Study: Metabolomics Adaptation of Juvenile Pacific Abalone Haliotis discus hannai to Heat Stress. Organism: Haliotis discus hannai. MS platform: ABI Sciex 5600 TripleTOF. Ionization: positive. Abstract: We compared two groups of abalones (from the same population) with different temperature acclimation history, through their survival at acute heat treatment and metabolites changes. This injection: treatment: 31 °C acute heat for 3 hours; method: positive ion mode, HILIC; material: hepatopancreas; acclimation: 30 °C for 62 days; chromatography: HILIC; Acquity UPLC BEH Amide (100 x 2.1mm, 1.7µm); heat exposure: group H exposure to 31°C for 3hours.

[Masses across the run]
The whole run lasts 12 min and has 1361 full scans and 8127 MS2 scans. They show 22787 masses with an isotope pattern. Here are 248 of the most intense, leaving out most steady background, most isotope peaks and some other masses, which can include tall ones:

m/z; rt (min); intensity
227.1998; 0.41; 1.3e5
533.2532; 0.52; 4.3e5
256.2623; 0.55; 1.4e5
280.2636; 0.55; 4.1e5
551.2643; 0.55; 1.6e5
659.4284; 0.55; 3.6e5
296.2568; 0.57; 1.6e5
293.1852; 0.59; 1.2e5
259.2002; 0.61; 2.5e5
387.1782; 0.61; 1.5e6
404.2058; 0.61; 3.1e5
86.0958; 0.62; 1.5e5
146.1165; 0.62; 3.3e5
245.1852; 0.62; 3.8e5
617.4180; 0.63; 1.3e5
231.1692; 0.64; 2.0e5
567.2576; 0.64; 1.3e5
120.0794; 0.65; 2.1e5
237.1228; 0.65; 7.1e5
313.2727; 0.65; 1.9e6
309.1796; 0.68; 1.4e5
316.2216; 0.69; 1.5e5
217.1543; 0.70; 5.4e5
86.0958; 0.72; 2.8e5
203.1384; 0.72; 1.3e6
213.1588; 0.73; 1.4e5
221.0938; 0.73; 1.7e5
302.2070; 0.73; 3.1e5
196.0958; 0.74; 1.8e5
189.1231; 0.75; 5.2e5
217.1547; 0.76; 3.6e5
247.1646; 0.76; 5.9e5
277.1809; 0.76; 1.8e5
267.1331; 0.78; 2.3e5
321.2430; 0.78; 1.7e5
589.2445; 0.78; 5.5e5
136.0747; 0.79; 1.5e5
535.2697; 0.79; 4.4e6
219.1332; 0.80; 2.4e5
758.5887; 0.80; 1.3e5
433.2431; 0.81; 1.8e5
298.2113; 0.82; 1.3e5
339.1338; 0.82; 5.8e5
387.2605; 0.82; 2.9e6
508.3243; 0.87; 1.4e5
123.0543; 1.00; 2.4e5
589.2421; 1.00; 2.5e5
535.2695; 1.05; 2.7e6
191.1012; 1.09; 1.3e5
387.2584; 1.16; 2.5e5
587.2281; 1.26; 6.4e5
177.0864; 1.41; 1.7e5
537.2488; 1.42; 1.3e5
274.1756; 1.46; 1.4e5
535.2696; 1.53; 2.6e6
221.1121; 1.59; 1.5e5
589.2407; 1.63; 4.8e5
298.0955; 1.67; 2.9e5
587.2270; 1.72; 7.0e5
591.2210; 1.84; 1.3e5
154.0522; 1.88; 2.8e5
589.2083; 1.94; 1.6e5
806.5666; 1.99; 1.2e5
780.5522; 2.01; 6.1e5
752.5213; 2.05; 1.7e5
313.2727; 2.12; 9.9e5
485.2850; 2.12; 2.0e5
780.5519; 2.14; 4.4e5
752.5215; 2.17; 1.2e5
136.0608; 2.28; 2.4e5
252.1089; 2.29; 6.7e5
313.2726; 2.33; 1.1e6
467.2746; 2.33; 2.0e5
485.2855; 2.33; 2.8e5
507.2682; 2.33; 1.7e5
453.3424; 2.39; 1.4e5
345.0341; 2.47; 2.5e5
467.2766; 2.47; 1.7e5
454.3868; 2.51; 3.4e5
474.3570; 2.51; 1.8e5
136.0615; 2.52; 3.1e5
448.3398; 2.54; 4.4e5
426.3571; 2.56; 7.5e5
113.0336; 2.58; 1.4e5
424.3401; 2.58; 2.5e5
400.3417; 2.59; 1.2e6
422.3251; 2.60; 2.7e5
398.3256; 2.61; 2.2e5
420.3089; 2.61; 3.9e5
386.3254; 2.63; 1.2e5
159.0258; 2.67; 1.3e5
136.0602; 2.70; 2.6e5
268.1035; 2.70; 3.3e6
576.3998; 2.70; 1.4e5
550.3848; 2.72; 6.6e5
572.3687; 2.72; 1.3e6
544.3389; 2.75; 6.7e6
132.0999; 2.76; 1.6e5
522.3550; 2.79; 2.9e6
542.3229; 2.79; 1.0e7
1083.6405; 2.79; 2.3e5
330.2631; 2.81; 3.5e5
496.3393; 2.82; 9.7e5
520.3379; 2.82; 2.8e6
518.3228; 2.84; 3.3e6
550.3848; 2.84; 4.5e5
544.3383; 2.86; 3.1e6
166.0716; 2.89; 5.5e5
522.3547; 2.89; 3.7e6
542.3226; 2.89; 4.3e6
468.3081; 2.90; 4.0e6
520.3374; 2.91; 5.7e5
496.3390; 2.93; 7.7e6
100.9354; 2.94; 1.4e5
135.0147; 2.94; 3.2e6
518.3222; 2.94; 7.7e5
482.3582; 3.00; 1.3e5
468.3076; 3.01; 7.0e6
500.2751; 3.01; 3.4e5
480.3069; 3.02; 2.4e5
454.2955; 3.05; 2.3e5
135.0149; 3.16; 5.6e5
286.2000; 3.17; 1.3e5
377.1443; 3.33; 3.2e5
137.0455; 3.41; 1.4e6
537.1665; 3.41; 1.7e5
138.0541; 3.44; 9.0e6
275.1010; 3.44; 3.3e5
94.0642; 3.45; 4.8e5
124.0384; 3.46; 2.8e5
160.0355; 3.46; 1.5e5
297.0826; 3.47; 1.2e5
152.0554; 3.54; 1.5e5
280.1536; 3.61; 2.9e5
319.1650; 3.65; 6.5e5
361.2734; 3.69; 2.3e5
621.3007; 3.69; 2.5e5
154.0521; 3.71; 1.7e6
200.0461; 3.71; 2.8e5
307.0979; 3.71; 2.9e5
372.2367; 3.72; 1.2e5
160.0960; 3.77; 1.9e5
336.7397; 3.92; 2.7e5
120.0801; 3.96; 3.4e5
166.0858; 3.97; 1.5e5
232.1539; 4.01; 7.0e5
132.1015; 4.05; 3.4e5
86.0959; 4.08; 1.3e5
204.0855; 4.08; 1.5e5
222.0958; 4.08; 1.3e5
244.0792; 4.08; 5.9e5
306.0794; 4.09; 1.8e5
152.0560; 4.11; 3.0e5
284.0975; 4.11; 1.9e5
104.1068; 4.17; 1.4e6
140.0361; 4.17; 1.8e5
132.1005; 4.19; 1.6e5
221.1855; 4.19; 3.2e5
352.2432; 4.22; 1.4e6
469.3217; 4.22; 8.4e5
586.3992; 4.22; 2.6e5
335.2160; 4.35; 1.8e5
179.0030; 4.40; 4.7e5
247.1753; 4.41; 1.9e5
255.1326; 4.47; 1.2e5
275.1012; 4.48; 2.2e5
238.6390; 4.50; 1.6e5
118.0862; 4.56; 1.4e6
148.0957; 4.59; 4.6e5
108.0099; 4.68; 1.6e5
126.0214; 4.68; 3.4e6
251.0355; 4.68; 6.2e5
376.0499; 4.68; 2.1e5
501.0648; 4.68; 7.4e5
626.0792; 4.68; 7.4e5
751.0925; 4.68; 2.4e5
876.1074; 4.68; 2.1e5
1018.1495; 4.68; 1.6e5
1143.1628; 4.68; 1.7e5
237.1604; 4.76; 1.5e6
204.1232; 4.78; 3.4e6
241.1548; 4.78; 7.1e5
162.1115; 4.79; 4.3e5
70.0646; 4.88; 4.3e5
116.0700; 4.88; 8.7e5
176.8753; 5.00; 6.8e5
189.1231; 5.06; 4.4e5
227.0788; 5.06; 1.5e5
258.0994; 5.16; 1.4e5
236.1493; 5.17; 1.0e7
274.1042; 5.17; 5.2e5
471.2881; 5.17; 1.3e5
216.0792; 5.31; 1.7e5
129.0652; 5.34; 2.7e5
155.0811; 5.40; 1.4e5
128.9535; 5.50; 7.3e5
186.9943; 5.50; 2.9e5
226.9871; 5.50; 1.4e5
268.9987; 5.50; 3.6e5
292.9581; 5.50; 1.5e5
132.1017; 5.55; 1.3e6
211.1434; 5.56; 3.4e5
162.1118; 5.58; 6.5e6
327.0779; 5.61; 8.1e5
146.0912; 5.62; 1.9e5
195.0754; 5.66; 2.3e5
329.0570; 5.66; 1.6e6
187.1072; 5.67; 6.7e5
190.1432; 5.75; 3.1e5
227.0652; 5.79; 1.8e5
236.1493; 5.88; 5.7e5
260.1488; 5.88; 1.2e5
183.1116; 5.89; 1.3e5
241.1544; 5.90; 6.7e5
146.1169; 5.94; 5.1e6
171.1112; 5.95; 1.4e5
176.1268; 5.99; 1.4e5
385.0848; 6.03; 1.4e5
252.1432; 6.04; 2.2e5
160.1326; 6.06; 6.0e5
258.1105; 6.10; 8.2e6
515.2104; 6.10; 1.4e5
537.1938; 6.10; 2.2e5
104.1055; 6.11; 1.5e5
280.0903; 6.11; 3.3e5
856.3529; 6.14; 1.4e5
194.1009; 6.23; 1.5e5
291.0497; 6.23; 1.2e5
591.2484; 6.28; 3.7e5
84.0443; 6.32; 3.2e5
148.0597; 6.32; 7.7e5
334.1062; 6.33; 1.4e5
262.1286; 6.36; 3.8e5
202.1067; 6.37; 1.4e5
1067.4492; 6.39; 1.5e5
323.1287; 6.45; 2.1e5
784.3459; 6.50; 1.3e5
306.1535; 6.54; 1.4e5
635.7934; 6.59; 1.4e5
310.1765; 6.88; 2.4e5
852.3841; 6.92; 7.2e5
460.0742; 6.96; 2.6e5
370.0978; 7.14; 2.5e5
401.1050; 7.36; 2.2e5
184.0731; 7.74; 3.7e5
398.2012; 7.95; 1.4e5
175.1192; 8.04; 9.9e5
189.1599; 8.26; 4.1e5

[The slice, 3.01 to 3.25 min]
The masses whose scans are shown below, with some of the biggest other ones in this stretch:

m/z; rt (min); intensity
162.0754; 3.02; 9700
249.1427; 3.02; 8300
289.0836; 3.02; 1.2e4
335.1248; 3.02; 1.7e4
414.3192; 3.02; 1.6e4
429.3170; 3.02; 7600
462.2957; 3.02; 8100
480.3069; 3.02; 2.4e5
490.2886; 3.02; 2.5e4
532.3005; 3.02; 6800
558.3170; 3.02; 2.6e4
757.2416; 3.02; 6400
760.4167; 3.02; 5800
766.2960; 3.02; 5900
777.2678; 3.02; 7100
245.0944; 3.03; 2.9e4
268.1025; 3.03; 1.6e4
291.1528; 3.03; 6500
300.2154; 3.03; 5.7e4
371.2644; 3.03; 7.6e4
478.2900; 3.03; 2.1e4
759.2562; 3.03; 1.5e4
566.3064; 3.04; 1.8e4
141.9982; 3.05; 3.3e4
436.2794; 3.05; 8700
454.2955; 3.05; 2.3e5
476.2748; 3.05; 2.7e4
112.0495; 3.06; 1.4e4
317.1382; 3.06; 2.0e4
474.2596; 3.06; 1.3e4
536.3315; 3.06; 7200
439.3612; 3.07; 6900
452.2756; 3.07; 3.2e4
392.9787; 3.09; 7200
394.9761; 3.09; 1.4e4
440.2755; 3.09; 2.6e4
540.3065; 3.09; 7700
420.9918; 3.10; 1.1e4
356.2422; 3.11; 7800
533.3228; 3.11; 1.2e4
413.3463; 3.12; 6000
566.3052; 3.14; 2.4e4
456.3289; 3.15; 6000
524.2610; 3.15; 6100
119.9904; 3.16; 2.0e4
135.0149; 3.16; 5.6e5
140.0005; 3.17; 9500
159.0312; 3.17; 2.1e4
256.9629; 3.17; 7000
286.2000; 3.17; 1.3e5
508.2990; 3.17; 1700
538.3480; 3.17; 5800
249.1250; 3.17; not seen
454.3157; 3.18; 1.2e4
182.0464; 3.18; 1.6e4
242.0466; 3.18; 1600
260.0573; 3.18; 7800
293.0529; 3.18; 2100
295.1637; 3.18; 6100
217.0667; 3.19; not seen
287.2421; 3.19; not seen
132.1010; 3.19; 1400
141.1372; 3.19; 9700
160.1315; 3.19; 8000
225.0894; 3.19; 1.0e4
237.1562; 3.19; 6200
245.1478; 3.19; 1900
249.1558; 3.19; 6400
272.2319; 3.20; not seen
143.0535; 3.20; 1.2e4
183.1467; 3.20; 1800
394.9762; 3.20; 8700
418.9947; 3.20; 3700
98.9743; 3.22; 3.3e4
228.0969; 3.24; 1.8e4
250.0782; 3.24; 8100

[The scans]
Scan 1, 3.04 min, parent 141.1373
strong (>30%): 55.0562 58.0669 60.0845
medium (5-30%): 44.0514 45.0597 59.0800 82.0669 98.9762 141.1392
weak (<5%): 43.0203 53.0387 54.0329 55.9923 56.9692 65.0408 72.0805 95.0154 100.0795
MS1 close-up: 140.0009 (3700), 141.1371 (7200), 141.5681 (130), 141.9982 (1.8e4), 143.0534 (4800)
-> Unknown.

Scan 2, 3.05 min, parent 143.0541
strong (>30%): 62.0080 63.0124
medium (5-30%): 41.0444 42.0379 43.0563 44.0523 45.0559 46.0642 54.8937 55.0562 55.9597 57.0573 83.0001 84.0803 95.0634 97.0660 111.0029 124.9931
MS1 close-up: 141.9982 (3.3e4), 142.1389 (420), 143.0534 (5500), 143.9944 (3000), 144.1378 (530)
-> Fragments with one fitting formula: 55.0562 C4H7+.

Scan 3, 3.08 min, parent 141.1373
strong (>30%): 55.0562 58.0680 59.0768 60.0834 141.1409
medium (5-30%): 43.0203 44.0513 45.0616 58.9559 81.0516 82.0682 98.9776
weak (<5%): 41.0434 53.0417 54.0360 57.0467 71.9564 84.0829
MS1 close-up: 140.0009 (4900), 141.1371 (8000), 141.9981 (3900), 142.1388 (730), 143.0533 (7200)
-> Unassigned.

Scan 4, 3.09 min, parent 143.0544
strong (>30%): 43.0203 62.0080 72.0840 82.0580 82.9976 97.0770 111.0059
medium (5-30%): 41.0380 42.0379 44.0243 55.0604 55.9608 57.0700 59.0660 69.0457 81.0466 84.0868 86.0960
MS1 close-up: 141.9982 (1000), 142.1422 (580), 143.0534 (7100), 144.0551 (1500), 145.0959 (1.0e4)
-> Fragments with one fitting formula: 81.0466 C4H5N2+, 57.0700 C4H9+.

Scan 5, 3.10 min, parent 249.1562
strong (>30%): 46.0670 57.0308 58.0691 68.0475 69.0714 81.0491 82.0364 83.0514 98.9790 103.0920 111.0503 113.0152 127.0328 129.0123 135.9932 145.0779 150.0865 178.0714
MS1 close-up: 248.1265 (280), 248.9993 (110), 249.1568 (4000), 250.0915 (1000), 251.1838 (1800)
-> The ion is C12H22N2NaO2+. This ion alone may not settle the call. Some main peaks are unassigned, so the spectrum may be mixed.

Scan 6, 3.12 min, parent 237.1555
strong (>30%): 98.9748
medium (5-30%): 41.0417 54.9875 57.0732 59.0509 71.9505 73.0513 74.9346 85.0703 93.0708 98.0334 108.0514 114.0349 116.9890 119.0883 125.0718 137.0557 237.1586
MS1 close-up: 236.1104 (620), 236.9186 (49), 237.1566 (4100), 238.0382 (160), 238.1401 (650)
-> The ion is C11H22N2NaO2+. This ion alone may not settle the call. Some main peaks are unassigned, so the spectrum may be mixed.

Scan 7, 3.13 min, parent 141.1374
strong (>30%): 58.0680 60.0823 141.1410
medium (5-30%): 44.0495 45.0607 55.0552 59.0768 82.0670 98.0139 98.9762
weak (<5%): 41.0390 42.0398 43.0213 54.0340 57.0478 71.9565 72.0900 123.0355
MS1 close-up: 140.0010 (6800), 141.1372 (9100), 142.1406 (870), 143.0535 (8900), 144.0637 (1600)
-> Fragments with one fitting formula: 60.0823 C3H10N+, 44.0495 C2H6N+.

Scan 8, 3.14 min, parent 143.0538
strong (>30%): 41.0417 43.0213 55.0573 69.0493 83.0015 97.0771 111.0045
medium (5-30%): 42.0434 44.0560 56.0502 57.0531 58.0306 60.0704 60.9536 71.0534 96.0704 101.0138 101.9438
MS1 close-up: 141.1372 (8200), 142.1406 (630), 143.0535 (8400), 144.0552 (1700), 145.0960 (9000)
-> Fragments with one fitting formula: 97.0771 C5H9N2+.

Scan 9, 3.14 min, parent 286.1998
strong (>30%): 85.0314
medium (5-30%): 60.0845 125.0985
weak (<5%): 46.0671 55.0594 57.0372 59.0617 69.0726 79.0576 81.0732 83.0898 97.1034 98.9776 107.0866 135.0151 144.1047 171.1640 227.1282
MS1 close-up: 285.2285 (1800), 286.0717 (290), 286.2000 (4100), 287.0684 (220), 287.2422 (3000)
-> Tentative composition C15H28NO4+. The call may need more than this one scan. Some main peaks are unassigned, so the spectrum may be mixed.

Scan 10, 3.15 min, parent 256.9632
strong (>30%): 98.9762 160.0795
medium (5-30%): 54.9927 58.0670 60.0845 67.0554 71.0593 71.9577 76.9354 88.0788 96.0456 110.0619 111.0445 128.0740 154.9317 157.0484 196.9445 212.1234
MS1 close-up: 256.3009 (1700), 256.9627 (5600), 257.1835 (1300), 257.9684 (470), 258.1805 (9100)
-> Mass differences fit C2H4O2 to 196.9445.

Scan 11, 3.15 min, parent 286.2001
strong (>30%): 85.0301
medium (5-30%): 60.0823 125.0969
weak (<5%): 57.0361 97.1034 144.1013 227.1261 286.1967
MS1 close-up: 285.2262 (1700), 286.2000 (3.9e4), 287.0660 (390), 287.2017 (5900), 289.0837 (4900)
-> The ion is C15H28NO4+. Likely class: Fatty Acyls.
Annotated peaks:
60.0823: C3H10N+
85.0301: C4H5O2+
125.0969: C8H13O+

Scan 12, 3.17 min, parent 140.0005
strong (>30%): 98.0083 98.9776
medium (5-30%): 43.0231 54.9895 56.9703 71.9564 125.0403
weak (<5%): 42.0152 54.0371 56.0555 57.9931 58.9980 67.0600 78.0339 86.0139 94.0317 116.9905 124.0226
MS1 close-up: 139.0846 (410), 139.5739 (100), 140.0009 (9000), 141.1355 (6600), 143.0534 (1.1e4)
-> Likely inorganic or metal-containing ion. A better scan would help confirm this.

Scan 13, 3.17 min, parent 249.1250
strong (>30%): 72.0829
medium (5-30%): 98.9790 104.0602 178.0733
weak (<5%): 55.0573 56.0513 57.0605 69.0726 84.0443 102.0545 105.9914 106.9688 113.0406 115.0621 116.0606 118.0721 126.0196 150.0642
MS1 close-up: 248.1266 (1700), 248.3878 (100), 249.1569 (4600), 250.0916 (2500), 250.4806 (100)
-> Likely formula C10H20N2O3S ([M+H]+, ion C10H21N2O3S+). Likely class: Carboxylic acids and derivatives.
Possible structures for C10H20N2O3S [M+H]+ (probability):
0.22 CSCCC(NC(=O)C(N)C(C)C)C(=O)O
0.78 something else
Annotated peaks:
56.0513: C3H6N+
72.0829: C4H10N+

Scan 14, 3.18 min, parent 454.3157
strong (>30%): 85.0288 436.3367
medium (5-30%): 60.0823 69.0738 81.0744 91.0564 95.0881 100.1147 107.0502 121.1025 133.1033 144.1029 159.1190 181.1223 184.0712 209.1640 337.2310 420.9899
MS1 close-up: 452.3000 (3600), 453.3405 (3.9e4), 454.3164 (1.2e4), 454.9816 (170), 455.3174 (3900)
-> Fragments are those of a acylcarnitine. Mass fits CAR 18:3;O2, C25H43NO6, as [M+H]+.
Annotated peaks:
60.0823: C3H10N+
85.0288: C4H5O2+
91.0564: C7H7+
107.0502: C7H7O+
121.1025: C9H13+
133.1033: C10H13+
144.1029: C7H14NO2+
159.1190: C12H15+
181.1223: C11H17O2+

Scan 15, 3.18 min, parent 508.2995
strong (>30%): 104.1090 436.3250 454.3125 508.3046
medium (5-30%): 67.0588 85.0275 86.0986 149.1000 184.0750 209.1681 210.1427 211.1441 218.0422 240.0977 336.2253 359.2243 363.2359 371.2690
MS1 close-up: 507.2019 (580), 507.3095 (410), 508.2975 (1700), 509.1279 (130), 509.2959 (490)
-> Fragments with one fitting formula: 104.1090 C5H14NO+, 86.0986 C5H12N+.

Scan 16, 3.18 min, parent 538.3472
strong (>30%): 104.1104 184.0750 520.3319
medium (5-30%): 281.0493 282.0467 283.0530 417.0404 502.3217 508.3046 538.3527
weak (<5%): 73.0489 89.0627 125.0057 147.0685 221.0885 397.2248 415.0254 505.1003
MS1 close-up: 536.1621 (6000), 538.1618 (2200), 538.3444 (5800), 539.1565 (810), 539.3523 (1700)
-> Tentative composition C26H53NO8P+.

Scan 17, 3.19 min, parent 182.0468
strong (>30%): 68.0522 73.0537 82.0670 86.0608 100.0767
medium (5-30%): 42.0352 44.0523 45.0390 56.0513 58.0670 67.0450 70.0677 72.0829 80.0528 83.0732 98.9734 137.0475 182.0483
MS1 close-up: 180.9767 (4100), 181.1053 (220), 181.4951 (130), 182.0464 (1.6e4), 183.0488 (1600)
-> [M+H]+ of C5H11NO4S; best candidate, uncertain: 2-(2-oxopropylamino)ethanesulfonic acid, CC(=O)CNCCS(=O)(=O)O.
Possible structures for C5H11NO4S [M+H]+ (probability):
0.61 2-(2-oxopropylamino)ethanesulfonic acid, CC(=O)CNCCS(=O)(=O)O
0.39 something else
Annotated peaks:
42.0352: C2H4N+
56.0513: C3H6N+
58.0670: C3H8N+
72.0829: C4H10N+
82.0670: C5H8N+
86.0608: C4H8NO+ loss of CH4O3S
100.0767: C5H10NO+ loss of H2O3S
182.0483: C5H12NO4S+ precursor

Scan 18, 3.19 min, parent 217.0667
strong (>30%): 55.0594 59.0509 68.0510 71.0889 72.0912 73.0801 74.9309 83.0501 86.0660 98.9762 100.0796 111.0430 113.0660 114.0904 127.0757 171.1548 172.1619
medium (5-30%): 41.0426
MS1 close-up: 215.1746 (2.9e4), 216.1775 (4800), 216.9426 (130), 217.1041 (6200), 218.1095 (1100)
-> Fragments with one fitting formula: 68.0510 C4H6N+, 59.0509 C3H7O+.

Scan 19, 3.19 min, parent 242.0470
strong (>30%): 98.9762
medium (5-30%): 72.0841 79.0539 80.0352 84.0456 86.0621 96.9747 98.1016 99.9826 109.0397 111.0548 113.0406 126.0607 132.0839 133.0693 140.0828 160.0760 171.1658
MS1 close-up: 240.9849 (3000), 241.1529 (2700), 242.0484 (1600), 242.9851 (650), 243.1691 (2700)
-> Fragments with one fitting formula: 86.0621 C4H8NO+, 84.0456 C4H6NO+.

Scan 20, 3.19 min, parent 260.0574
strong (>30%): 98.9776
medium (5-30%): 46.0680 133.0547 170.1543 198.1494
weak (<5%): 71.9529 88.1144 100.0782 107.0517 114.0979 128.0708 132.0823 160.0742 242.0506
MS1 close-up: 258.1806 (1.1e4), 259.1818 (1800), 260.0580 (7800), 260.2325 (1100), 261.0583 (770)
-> Formula candidates: C10H14NO5S+ 0.64. The first would be C10H13NO5S as [M+H]+.

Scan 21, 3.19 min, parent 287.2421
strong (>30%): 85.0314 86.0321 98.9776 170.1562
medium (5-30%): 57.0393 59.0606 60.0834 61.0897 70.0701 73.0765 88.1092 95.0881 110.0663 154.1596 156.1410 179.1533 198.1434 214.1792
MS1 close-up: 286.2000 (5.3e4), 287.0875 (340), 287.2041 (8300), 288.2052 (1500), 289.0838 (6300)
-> Fragments with one fitting formula: 154.1596 C10H20N+, 73.0765 C3H9N2+, 59.0606 C2H7N2+.

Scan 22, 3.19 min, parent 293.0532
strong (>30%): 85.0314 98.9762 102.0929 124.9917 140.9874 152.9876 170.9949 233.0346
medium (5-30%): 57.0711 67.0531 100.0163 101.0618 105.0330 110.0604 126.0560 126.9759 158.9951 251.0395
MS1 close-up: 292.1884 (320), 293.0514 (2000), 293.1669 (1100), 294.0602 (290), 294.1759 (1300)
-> Mass differences fit C2H4O2 to 233.0346. Fragments with one fitting formula: 101.0618 C5H9O2+, 57.0711 C4H9+.

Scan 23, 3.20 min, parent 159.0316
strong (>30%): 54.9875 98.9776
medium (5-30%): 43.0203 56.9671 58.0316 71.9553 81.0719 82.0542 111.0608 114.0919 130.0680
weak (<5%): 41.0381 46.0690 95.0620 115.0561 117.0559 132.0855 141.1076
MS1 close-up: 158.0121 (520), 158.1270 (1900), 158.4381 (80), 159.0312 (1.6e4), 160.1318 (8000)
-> Likely inorganic or metal-containing ion.

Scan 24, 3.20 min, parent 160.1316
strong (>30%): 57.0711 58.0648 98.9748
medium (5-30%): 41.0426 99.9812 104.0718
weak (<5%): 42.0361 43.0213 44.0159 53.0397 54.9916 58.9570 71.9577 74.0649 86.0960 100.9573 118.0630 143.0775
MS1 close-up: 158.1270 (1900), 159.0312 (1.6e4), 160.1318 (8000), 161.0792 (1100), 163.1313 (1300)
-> Tentative composition C8H18NO2+. Likely class: Carboxylic acids and derivatives.
Annotated peaks:
57.0711: C4H9+
58.0648: C3H8N+
104.0718: C4H10NO2+ loss of C4H8

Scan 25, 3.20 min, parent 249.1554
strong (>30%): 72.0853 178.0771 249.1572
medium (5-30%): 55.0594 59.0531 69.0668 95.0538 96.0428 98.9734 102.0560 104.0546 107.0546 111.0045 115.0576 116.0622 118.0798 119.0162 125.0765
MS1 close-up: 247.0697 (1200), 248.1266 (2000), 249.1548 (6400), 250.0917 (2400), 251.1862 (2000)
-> Fragments with one fitting formula: 102.0560 C4H8NO2+.

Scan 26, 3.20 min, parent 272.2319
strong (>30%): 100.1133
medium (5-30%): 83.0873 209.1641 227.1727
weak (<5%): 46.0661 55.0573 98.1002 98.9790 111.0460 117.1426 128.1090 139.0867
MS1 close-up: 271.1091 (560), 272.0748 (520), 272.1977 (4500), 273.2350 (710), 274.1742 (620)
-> Fragments with one fitting formula: 100.1133 C6H14N+. Formula candidates: C14H30N3O2+ 0.27.

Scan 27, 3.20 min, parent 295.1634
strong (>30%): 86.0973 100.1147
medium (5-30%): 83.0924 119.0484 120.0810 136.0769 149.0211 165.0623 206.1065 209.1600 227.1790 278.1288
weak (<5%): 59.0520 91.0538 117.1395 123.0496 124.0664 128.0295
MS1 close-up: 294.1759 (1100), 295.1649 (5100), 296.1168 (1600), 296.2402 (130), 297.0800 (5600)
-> Likely formula C15H22N2O4 ([M+H]+, ion C15H23N2O4+).
Possible structures for C15H22N2O4 [M+H]+ (probability):
0.10 H-Leu-Tyr-OH, CC(C)CC(N)C(=O)NC(Cc1ccc(O)cc1)C(=O)O
0.03 Ile-Tyr, CCC(C)C(N)C(=O)NC(Cc1ccc(O)cc1)C(=O)O
0.87 something else
Annotated peaks:
86.0973: C5H12N+
91.0538: C7H7+
117.1395: C6H17N2+
120.0810: C8H10N+
136.0769: C8H10NO+

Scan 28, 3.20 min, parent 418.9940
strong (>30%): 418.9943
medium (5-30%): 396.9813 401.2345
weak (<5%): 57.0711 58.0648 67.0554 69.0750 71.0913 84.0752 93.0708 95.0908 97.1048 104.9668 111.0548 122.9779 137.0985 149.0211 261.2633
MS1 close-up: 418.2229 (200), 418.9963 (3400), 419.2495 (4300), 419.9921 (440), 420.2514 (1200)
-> Fragments with one fitting formula: 137.0985 C9H13O+, 93.0708 C7H9+, 67.0554 C5H7+, 58.0648 C3H8N+, 57.0711 C4H9+. The spectrum may be mixed.

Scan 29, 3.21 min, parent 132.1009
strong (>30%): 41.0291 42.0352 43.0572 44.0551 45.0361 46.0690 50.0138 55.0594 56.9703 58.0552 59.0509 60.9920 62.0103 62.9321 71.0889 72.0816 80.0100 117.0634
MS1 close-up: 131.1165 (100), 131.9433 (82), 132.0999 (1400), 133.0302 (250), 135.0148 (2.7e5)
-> Tentative composition C6H14NO2+. Some main peaks are unassigned, so the spectrum may be mixed.

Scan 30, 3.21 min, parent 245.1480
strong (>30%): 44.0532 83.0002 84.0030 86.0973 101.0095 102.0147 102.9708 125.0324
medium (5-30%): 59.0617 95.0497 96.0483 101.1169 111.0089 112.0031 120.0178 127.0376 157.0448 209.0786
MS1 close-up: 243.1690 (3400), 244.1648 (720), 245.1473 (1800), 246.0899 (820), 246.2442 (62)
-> Fragments with one fitting formula: 86.0973 C5H12N+, 59.0617 C2H7N2+.

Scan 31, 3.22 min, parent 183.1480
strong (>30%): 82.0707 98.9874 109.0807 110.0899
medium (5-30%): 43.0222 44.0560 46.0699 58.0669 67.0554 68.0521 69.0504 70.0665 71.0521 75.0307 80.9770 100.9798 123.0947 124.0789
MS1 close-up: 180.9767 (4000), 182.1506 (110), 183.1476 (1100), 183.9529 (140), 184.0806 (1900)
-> Fragments with one fitting formula: 58.0669 C3H8N+.

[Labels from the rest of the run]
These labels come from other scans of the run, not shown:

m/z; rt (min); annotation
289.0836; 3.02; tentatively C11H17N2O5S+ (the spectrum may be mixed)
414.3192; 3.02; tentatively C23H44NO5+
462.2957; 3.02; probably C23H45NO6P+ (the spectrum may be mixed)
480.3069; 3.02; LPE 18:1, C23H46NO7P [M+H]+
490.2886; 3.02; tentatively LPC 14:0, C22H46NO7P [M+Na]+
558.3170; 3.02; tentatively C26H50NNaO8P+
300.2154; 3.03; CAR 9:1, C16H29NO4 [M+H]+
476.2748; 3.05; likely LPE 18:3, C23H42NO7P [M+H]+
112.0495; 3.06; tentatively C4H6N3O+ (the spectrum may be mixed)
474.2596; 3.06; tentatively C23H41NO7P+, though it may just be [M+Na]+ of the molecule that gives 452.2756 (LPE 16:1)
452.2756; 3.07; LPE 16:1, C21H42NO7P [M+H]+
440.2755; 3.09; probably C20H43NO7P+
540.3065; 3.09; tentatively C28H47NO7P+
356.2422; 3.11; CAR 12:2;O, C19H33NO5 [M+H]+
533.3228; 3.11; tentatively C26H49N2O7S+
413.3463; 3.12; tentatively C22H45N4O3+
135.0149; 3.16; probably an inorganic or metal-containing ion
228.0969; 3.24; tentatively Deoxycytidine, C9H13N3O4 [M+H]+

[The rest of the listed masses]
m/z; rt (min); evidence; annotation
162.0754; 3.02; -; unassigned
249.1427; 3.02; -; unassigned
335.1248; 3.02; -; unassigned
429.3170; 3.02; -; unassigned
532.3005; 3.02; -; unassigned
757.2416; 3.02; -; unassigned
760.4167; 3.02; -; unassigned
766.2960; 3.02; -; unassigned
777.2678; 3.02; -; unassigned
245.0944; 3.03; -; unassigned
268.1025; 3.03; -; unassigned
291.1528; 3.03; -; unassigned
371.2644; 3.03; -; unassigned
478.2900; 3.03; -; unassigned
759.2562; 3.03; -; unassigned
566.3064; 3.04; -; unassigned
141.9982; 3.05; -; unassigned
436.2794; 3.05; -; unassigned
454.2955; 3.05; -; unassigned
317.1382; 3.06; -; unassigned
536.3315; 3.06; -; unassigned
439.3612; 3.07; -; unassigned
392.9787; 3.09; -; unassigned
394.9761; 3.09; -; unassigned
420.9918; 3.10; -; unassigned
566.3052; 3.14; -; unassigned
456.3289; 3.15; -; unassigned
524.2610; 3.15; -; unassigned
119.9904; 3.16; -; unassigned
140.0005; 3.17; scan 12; probably an inorganic or metal-containing ion
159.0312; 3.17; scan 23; probably an inorganic or metal-containing ion
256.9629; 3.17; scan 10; unassigned
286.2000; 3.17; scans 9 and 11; tentatively C15H28NO4+ (the spectrum may be mixed)
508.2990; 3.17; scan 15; unassigned
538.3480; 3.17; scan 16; tentatively C26H53NO8P+
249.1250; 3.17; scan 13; probably C10H20N2O3S [M+H]+ (not in the survey scan, so doubtful)
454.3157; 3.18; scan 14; CAR 18:3;O2, C25H43NO6 [M+H]+
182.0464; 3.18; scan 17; tentatively 2-(2-oxopropylamino)ethanesulfonic acid, C5H11NO4S [M+H]+
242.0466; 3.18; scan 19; unassigned
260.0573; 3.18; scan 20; unassigned
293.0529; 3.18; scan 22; unassigned
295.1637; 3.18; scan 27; probably C15H22N2O4 [M+H]+
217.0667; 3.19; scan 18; unassigned
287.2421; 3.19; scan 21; unassigned
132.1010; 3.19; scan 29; tentatively C6H14NO2+ (the spectrum may be mixed)
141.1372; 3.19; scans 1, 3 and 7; unassigned
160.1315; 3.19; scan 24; tentatively C8H18NO2+
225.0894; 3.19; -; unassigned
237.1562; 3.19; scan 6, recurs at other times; probably C11H22N2NaO2+ (the spectrum may be mixed) (perhaps background, or a peak's tail)
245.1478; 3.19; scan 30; unassigned
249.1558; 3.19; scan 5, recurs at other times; probably C12H22N2NaO2+ (the spectrum may be mixed) (perhaps background, or a peak's tail)
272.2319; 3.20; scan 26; unassigned
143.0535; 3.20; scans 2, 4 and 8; unassigned
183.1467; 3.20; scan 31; unassigned
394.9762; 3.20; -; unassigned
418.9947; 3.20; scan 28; unassigned
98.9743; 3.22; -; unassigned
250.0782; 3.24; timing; probably [M+Na]+ of the molecule that gives 228.0969 (tentatively Deoxycytidine)

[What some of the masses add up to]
- At 3.24 min, 2 masses probably come from one molecule, tentatively Deoxycytidine (C9H13N3O4): 228.0969 [M+H]+ and 250.0782 [M+Na]+.